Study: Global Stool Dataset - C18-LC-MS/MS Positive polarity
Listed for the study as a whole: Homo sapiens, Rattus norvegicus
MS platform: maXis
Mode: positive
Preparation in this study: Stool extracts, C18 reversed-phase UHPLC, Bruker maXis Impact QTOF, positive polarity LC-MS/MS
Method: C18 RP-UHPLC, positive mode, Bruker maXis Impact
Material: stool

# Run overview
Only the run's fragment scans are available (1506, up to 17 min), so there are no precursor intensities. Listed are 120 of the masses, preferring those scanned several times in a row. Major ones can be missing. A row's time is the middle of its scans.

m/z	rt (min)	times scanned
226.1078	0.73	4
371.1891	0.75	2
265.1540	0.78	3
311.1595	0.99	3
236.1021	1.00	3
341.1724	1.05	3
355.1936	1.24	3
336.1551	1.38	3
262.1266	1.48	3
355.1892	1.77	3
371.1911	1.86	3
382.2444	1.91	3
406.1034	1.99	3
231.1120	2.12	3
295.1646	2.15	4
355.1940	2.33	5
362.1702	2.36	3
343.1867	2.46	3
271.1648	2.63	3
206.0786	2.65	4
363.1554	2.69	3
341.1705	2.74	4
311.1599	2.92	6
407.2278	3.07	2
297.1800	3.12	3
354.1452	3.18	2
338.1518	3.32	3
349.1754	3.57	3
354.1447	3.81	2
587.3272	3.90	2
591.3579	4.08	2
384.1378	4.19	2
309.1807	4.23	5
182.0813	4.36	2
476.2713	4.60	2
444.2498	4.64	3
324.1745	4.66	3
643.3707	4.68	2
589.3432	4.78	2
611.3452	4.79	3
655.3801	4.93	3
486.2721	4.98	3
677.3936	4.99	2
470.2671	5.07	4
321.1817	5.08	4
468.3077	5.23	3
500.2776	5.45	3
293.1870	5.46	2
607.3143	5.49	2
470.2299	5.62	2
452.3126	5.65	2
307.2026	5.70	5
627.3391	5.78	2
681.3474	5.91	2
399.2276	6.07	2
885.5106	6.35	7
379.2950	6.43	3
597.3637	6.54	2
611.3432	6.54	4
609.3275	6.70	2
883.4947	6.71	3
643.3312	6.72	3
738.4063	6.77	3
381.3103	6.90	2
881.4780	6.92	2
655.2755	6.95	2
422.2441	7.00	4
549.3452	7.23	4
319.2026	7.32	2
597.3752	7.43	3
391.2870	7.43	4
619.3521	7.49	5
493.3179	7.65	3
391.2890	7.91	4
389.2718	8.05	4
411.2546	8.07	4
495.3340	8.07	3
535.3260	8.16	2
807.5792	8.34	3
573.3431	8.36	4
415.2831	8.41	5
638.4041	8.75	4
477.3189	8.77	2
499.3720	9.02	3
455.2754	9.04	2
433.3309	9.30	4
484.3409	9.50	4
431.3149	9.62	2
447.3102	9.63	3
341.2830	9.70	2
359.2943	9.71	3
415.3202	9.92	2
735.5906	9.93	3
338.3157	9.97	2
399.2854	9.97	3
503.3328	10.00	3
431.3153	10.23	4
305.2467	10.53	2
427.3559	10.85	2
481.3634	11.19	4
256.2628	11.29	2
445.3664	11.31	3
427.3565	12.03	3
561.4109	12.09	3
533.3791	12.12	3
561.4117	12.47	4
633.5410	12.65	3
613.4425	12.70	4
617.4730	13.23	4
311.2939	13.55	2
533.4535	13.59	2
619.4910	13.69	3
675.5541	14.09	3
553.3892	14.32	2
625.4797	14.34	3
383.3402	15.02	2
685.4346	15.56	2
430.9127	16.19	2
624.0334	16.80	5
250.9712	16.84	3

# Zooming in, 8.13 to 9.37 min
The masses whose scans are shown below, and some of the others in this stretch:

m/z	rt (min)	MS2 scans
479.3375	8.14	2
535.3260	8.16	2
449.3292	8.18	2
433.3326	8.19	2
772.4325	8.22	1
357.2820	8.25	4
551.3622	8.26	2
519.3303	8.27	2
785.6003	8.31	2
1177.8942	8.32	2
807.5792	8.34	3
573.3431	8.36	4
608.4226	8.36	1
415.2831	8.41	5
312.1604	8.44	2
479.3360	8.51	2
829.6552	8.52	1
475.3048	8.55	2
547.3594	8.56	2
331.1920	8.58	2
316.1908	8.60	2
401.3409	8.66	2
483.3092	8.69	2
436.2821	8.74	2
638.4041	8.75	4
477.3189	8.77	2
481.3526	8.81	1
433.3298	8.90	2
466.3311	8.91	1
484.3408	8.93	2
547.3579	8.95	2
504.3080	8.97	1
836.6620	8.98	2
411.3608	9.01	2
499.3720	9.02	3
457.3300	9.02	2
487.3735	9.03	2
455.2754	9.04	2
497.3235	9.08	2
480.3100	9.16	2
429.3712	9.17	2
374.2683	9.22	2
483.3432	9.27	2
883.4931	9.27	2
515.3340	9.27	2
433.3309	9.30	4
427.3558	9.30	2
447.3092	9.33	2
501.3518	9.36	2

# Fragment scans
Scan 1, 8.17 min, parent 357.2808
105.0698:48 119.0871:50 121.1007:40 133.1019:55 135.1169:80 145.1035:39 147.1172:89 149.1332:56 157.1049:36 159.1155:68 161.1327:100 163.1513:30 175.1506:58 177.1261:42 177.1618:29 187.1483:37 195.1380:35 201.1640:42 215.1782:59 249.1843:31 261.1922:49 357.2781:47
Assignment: Ion formula probably C24H37O2+. Estimated probability 0.84. Likely class: Steroids and steroid derivatives.
Peak assignments:
  105.0698 C8H9+
  121.1007 C9H13+
  133.1019 C10H13+
  135.1169 C10H15+
  147.1172 C11H15+
  149.1332 C11H17+
  159.1155 C12H15+ (C12H22O2 lost)
  161.1327 C12H17+ (C12H20O2 lost)
  177.1261 C12H17O+ (C12H20O lost)
  177.1618 C13H21+ (C11H16O2 lost)
  187.1483 C14H19+ (C10H18O2 lost)
  195.1380 C12H19O2+ (C12H18 lost)
  201.1640 C15H21+ (C9H16O2 lost)
  215.1782 C16H23+ (C8H14O2 lost)
  249.1843 C16H25O2+ (C8H12 lost)
  357.2781 C24H37O2+ precursor

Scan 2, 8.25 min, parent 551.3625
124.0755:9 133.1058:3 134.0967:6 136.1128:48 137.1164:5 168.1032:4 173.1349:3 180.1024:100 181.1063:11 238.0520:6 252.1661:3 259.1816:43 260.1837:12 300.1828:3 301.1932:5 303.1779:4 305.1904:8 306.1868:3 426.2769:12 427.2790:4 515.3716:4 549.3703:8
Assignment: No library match. Formula: undetermined. By mass alone: 136.1128 C9H14N+, 134.0967 C9H12N+.

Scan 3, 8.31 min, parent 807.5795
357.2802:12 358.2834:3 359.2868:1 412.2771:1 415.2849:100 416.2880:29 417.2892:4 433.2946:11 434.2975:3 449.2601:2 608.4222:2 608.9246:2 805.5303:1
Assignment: Ion formula C48H80NaO8+; adduct and structure open. Estimated probability 1.00. Likely class: Steroids and steroid derivatives.
Peak assignments:
  357.2802 C24H37O2+

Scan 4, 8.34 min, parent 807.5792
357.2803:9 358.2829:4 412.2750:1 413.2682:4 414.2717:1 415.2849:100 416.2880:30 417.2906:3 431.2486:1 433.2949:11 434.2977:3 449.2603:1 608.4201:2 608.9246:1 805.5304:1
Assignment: Ion formula C48H80NaO8+; adduct and structure open. Estimated probability 1.00. Likely class: Steroids and steroid derivatives.
Peak assignments:
  357.2803 C24H37O2+

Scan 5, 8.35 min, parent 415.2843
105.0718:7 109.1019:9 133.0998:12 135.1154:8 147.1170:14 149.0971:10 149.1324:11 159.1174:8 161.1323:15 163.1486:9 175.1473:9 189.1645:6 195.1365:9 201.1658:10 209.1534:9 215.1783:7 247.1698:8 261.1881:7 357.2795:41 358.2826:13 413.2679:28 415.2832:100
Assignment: Ion formula probably C24H40NaO4+. Estimated probability 0.83. Likely class: Steroids and steroid derivatives.
Peak assignments:
  109.1019 C8H13+
  147.1170 C11H15+
  149.0971 C10H13O+
  149.1324 C11H17+
  159.1174 C12H15+
  161.1323 C12H17+
  163.1486 C12H19+
  175.1473 C13H19+
  189.1645 C14H21+
  209.1534 C13H21O2+
  247.1698 C16H23O2+ (C8H17NaO2 lost)
  357.2795 C24H37O2+
  415.2832 C24H40NaO4+ precursor

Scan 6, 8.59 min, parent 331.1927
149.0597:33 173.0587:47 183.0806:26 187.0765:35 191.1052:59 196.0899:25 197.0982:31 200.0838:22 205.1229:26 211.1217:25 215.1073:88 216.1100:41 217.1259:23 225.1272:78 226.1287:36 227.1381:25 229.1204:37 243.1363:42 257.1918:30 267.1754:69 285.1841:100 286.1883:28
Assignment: Level 3: C20H26O4 | [M+H]+ | carnosol or isomer | CC(C)c1cc2c(c(O)c1O)C13CCCC(C)(C)C1CC2OC3=O. Class: Lipids and lipid-like molecules / Prenol lipids.
Peak assignments:
  149.0597 C9H9O2+ (C11H18O2 lost)
  173.0587 C11H9O2+ (C9H18O2 lost)
  183.0806 C13H11O+ (C7H16O3 lost)
  187.0765 C12H11O2+ (C8H16O2 lost)
  191.1052 C12H15O2+ (C8H12O2 lost)
  205.1229 C13H17O2+ (C7H10O2 lost)
  215.1073 C14H15O2+ (C6H12O2 lost)
  225.1272 C16H17O+ (C4H10O3 lost)
  229.1204 C15H17O2+ (C5H10O2 lost)
  243.1363 C16H19O2+ (C4H8O2 lost)
  257.1918 C18H25O+ (C2H2O3 lost)
  267.1754 C19H23O+ (CH2O2 + H2O lost)
  285.1841 C19H25O2+ (CH2O2 lost)

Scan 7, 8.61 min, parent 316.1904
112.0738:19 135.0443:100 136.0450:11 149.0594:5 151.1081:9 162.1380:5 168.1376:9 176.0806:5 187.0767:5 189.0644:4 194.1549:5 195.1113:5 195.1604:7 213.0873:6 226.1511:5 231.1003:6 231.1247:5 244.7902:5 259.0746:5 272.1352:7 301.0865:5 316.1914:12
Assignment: Ion formula C19H26NO3+; adduct and structure open. Estimated probability 0.95.
Peak assignments:
  135.0443 C8H7O2+ (C11H19NO lost)
  149.0594 C9H9O2+ (C10H17NO lost)
  168.1376 C10H18NO+ (C9H8O2 lost)
  187.0767 C12H11O2+ (C7H15NO lost)
  194.1549 C12H20NO+ (C7H6O2 lost)
  231.1003 C14H15O3+ (C5H11N lost)
  316.1914 C19H26NO3+ precursor

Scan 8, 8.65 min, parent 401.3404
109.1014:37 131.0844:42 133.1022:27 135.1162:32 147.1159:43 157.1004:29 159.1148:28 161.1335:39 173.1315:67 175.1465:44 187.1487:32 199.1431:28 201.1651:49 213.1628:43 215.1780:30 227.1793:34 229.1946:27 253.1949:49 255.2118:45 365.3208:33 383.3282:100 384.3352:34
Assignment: Ion formula C27H45O2+; adduct and structure open. Estimated probability 0.95. Likely class: Steroids and steroid derivatives.
Peak assignments:
  109.1014 C8H13+
  131.0844 C10H11+
  133.1022 C10H13+
  135.1162 C10H15+
  147.1159 C11H15+
  157.1004 C12H13+
  161.1335 C12H17+
  173.1315 C13H17+
  175.1465 C13H19+
  187.1487 C14H19+
  201.1651 C15H21+
  213.1628 C16H21+ (C11H24O2 lost)
  215.1780 C16H23+ (C11H22O2 lost)
  227.1793 C17H23+ (C10H22O2 lost)
  229.1946 C17H25+ (C10H20O2 lost)
  255.2118 C19H27+ (C8H18O2 lost)
  365.3208 C27H41+ (2 H2O lost)
  383.3282 C27H43O+ (H2O lost)
Structure candidates, most likely first:
  24-oxocholesterol (LMST01010133), CC(C)C(=O)CCC(C)C1CCC2C3CC=C4CC(O)CCC4(C)C3CCC12C as [M+H]+ 0.06
  cholest-5-ene-3beta,7alpha,26-triol, CC(CO)CCCC(C)C1CCC2C3C(O)C=C4CC(O)CCC4(C)C3CCC12C as [M+H-H2O]+ 0.05
  CC(CO)CCCC(C)C1CCC2C3=CCC4CC(=O)CCC4(C)C3CCC21C as [M+H]+ 0.04
  not listed 0.85

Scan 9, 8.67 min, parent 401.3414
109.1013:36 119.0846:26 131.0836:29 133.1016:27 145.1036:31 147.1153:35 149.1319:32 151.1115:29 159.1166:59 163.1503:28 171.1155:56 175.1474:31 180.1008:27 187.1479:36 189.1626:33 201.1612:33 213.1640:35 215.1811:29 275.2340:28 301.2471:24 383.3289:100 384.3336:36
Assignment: Ion formula C27H45O2+; adduct and structure open. Estimated probability 0.99. Likely class: Steroids and steroid derivatives.
Peak assignments:
  109.1013 C8H13+
  119.0846 C9H11+
  133.1016 C10H13+
  147.1153 C11H15+
  149.1319 C11H17+
  151.1115 C10H15O+
  159.1166 C12H15+
  171.1155 C13H15+
  175.1474 C13H19+
  187.1479 C14H19+
  189.1626 C14H21+
  213.1640 C16H21+ (C11H24O2 lost)
  215.1811 C16H23+ (C11H22O2 lost)
  275.2340 C19H31O+ (C8H14O lost)
  383.3289 C27H43O+ (H2O lost)

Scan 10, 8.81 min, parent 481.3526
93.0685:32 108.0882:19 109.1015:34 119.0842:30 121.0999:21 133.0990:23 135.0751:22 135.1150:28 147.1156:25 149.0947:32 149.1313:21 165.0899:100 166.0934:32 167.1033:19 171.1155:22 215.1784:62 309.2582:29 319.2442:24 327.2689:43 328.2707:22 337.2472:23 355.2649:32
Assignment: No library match. Formula: undetermined. By mass alone: 109.1015 C8H13+.

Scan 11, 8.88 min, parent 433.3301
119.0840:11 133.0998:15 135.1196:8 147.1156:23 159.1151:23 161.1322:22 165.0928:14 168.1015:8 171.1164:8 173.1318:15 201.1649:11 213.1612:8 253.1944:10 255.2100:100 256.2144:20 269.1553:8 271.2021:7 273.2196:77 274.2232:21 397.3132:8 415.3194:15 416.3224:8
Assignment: C27H45O4+; most likely C27H44O4 as [M+H]+. No structure assigned. Estimated probability 0.94.
Peak assignments:
  119.0840 C9H11+
  133.0998 C10H13+
  147.1156 C11H15+
  159.1151 C12H15+
  161.1322 C12H17+
  171.1164 C13H15+
  173.1318 C13H17+
  201.1649 C15H21+
  255.2100 C19H27+ (C8H18O4 lost)
  273.2196 C19H29O+ (C8H16O3 lost)
  397.3132 C27H41O2+ (2 H2O lost)
  415.3194 C27H43O3+ (H2O lost)

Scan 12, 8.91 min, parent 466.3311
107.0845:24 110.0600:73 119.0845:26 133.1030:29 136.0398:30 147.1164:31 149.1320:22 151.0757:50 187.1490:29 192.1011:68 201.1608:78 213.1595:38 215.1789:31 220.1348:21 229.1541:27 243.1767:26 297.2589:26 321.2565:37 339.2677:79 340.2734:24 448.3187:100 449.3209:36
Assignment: Ion formula C30H44NO3+; adduct and structure open. Estimated probability 0.98. Likely class: Steroids and steroid derivatives.
Peak assignments:
  107.0845 C8H11+
  110.0600 C6H8NO+
  119.0845 C9H11+
  136.0398 C7H6NO2+
  147.1164 C11H15+
  149.1320 C11H17+
  151.0757 C9H11O2+
  187.1490 C14H19+
  192.1011 C11H14NO2+
  215.1789 C16H23+
  220.1348 C13H18NO2+
  297.2589 C22H33+ (C8H11NO3 lost)
  321.2565 C24H33+ (C6H11NO3 lost)
  339.2677 C24H35O+ (C6H9NO2 lost)
  448.3187 C30H42NO2+ (H2O lost)

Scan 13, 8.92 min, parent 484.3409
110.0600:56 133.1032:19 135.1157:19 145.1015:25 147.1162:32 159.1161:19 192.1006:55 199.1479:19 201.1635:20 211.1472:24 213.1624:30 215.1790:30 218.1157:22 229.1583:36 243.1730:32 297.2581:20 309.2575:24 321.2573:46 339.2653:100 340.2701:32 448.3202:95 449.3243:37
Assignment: Ion formula C30H46NO4+; adduct and structure open. Estimated probability 1.00. Likely class: Steroids and steroid derivatives.
Peak assignments:
  110.0600 C6H8NO+
  135.1157 C10H15+
  145.1015 C11H13+
  147.1162 C11H15+
  159.1161 C12H15+
  192.1006 C11H14NO2+
  199.1479 C15H19+
  201.1635 C15H21+
  211.1472 C16H19+
  213.1624 C16H21+
  215.1790 C16H23+
  218.1157 C13H16NO2+
  229.1583 C16H21O+
  243.1730 C17H23O+
  297.2581 C22H33+ (C8H13NO4 lost)
  309.2575 C23H33+ (C7H13NO4 lost)
  321.2573 C24H33+ (C6H13NO4 lost)
  339.2653 C24H35O+ (C6H11NO3 lost)
  448.3202 C30H42NO2+ (2 H2O lost)

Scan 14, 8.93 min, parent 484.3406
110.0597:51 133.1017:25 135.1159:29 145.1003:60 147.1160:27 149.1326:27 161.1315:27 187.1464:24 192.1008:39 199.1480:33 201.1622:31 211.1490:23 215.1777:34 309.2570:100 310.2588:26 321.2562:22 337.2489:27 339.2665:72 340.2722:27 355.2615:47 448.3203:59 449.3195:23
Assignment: C30H46NO4+; most likely C30H45NO4 as [M+H]+. No structure assigned. Estimated probability 0.92. Likely class: Steroids and steroid derivatives. A better scan would help confirm this.
Peak assignments:
  110.0597 C6H8NO+
  133.1017 C10H13+
  135.1159 C10H15+
  145.1003 C11H13+
  147.1160 C11H15+
  149.1326 C11H17+
  161.1315 C12H17+
  187.1464 C14H19+
  192.1008 C11H14NO2+
  199.1480 C15H19+
  201.1622 C15H21+
  211.1490 C16H19+
  215.1777 C16H23+
  309.2570 C23H33+ (C7H13NO4 lost)
  321.2562 C24H33+ (C6H13NO4 lost)
  337.2489 C24H33O+ (C6H13NO3 lost)
  339.2665 C24H35O+ (C6H11NO3 lost)
  355.2615 C24H35O2+ (C6H11NO2 lost)
  448.3203 C30H42NO2+ (2 H2O lost)
Structure candidates for C30H45NO4 [M+H]+, most likely first:
  CC(CCC(=O)Nc1ccccc1O)C1CCC2C3CCC4CC(O)CCC4(C)C3CC(O)C12C (in silico) 0.12
  not listed 0.88

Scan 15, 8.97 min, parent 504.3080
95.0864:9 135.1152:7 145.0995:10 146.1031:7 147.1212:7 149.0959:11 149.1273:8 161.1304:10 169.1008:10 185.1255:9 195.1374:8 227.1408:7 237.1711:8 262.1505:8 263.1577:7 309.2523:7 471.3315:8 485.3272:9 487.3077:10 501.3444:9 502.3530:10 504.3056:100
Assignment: Ion formula probably C30H43NNaO4+. This ion alone may not settle the call.

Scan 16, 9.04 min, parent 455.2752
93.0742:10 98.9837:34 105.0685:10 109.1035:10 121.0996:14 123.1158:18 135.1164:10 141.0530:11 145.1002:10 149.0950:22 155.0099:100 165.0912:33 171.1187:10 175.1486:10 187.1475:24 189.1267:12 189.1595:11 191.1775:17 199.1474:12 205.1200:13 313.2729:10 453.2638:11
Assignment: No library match. Tentative formulas, best first: C21H44O8P+, score 0.45.

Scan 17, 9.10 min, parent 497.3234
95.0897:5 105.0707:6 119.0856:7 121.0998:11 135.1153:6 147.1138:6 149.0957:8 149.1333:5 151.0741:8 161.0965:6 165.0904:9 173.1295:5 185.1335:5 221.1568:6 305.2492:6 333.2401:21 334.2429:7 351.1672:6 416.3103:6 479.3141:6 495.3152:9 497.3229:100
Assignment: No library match. Tentative formulas, best first: C26H45N2O7+, score 0.36. Neutral losses: H2O to 479.3141. By mass alone: 149.1333 C11H17+, 119.0856 C9H11+, 105.0707 C8H9+.

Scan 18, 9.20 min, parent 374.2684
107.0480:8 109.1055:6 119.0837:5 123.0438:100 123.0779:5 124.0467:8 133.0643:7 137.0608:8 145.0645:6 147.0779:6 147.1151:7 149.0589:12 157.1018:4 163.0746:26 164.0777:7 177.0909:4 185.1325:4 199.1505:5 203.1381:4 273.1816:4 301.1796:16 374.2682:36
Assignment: Ion formula C23H36NO3+; adduct and structure open. Estimated probability 1.00. Likely class: Phenols.
Peak assignments:
  107.0480 C7H7O+
  123.0438 C7H7O2+
  133.0643 C9H9O+
  137.0608 C8H9O2+
  145.0645 C10H9O+
  147.1151 C11H15+
  149.0589 C9H9O2+
  157.1018 C12H13+
  163.0746 C10H11O2+
  177.0909 C11H13O2+ (C12H23NO lost)
  185.1325 C14H17+ (C9H19NO3 lost)
  301.1796 C19H25O3+ (C4H11N lost)
  374.2682 C23H36NO3+ precursor

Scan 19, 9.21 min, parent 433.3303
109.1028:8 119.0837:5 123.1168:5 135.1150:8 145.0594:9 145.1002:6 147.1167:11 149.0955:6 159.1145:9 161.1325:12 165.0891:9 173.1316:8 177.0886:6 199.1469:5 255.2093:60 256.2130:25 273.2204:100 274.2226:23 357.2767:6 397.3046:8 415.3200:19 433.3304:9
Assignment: C27H45O4+; most likely C27H44O4 as [M+H]+. No structure assigned. Estimated probability 0.95.
Peak assignments:
  123.1168 C9H15+
  145.1002 C11H13+
  147.1167 C11H15+
  149.0955 C10H13O+
  161.1325 C12H17+
  173.1316 C13H17+
  199.1469 C15H19+
  255.2093 C19H27+ (C8H18O4 lost)
  273.2204 C19H29O+ (C8H16O3 lost)
  357.2767 C24H37O2+ (C3H8O2 lost)
  415.3200 C27H43O3+ (H2O lost)
  433.3304 C27H45O4+ precursor

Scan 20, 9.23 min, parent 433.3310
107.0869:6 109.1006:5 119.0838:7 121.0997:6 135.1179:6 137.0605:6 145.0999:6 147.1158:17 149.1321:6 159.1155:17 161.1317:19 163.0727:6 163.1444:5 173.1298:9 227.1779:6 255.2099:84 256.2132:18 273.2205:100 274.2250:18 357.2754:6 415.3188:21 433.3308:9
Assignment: C27H45O4+; most likely C27H44O4 as [M+H]+. No structure assigned. Estimated probability 0.96.
Peak assignments:
  107.0869 C8H11+
  109.1006 C8H13+
  119.0838 C9H11+
  121.0997 C9H13+
  135.1179 C10H15+
  137.0605 C8H9O2+
  145.0999 C11H13+
  147.1158 C11H15+
  149.1321 C11H17+
  159.1155 C12H15+
  161.1317 C12H17+
  227.1779 C17H23+
  255.2099 C19H27+ (C8H18O4 lost)
  273.2205 C19H29O+ (C8H16O3 lost)
  357.2754 C24H37O2+ (C3H8O2 lost)
  415.3188 C27H43O3+ (H2O lost)
  433.3308 C27H45O4+ precursor

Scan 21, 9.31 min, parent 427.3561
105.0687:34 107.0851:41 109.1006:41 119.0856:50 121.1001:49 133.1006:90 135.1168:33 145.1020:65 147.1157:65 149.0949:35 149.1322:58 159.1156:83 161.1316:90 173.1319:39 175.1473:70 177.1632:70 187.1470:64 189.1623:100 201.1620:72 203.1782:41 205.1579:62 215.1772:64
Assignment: Ion formula C29H47O2+; adduct and structure open. Estimated probability 1.00.
Peak assignments:
  105.0687 C8H9+
  107.0851 C8H11+
  109.1006 C8H13+
  119.0856 C9H11+
  121.1001 C9H13+
  133.1006 C10H13+
  135.1168 C10H15+
  145.1020 C11H13+
  147.1157 C11H15+
  149.0949 C10H13O+
  149.1322 C11H17+
  159.1156 C12H15+
  161.1316 C12H17+
  173.1319 C13H17+
  175.1473 C13H19+
  177.1632 C13H21+
  187.1470 C14H19+
  189.1623 C14H21+
  201.1620 C15H21+
  203.1782 C15H23+
  205.1579 C14H21O+
  215.1772 C16H23+

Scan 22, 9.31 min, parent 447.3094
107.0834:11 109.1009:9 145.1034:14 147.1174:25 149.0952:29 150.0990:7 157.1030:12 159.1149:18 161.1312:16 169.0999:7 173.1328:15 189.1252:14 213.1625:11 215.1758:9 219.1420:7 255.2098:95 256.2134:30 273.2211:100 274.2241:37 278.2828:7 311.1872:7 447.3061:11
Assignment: C27H43O5+; most likely C27H42O5 as [M+H]+. No structure assigned. Estimated probability 0.92.
Peak assignments:
  109.1009 C8H13+
  147.1174 C11H15+
  149.0952 C10H13O+
  161.1312 C12H17+
  169.0999 C13H13+
  173.1328 C13H17+
  213.1625 C16H21+
  255.2098 C19H27+ (C8H16O5 lost)
  273.2211 C19H29O+ (C8H14O4 lost)
  311.1872 C17H27O5+ (C10H16 lost)
  447.3061 C27H43O5+ precursor

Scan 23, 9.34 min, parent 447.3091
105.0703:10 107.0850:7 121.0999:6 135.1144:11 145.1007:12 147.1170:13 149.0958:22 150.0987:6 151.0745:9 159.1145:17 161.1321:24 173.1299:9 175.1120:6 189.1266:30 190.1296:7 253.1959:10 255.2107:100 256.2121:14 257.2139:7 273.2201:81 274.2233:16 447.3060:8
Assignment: C27H43O5+; most likely C27H42O5 as [M+H]+. No structure assigned. Estimated probability 0.91.
Peak assignments:
  105.0703 C8H9+
  107.0850 C8H11+
  121.0999 C9H13+
  145.1007 C11H13+
  147.1170 C11H15+
  149.0958 C10H13O+
  151.0745 C9H11O2+
  161.1321 C12H17+
  175.1120 C12H15O+
  189.1266 C13H17O+
  253.1959 C19H25+ (C8H18O5 lost)
  255.2107 C19H27+ (C8H16O5 lost)
  273.2201 C19H29O+ (C8H14O4 lost)
  447.3060 C27H43O5+ precursor

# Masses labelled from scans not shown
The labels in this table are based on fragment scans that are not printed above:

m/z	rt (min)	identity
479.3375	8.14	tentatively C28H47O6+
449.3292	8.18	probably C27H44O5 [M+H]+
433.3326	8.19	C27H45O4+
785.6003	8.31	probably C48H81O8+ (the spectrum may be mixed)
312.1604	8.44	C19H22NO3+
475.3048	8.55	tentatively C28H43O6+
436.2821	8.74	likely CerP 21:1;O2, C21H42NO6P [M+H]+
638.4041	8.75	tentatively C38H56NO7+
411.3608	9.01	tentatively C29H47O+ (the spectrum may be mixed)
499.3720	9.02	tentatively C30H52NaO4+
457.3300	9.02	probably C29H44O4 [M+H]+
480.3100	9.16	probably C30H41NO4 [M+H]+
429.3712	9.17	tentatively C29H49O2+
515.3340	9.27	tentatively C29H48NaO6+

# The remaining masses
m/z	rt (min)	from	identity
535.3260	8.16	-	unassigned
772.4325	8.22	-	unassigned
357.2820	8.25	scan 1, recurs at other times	tentatively C24H37O2+ (perhaps background, or a peak's tail)
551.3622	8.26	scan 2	unassigned
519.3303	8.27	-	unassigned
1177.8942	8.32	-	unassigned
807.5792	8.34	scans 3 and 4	C48H80NaO8+
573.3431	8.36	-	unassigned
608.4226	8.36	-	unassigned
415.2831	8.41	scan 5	tentatively C24H40NaO4+
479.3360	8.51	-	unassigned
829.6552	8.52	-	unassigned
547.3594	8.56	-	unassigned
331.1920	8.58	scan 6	tentatively carnosol or an isomer, C20H26O4 [M+H]+
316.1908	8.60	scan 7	C19H26NO3+
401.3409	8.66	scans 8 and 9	C27H45O2+
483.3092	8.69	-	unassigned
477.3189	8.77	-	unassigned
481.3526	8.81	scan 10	unassigned
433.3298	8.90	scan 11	probably C27H44O4 [M+H]+
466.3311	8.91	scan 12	C30H44NO3+
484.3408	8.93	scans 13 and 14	probably C30H45NO4 [M+H]+
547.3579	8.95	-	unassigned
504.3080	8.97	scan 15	tentatively C30H43NNaO4+
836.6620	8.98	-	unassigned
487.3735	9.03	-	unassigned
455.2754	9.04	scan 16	unassigned
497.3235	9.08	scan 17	unassigned
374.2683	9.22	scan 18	C23H36NO3+
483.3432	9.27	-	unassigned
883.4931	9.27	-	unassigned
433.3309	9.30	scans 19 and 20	probably C27H44O4 [M+H]+
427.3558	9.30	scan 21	C29H47O2+
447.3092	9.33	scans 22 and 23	probably C27H42O5 [M+H]+
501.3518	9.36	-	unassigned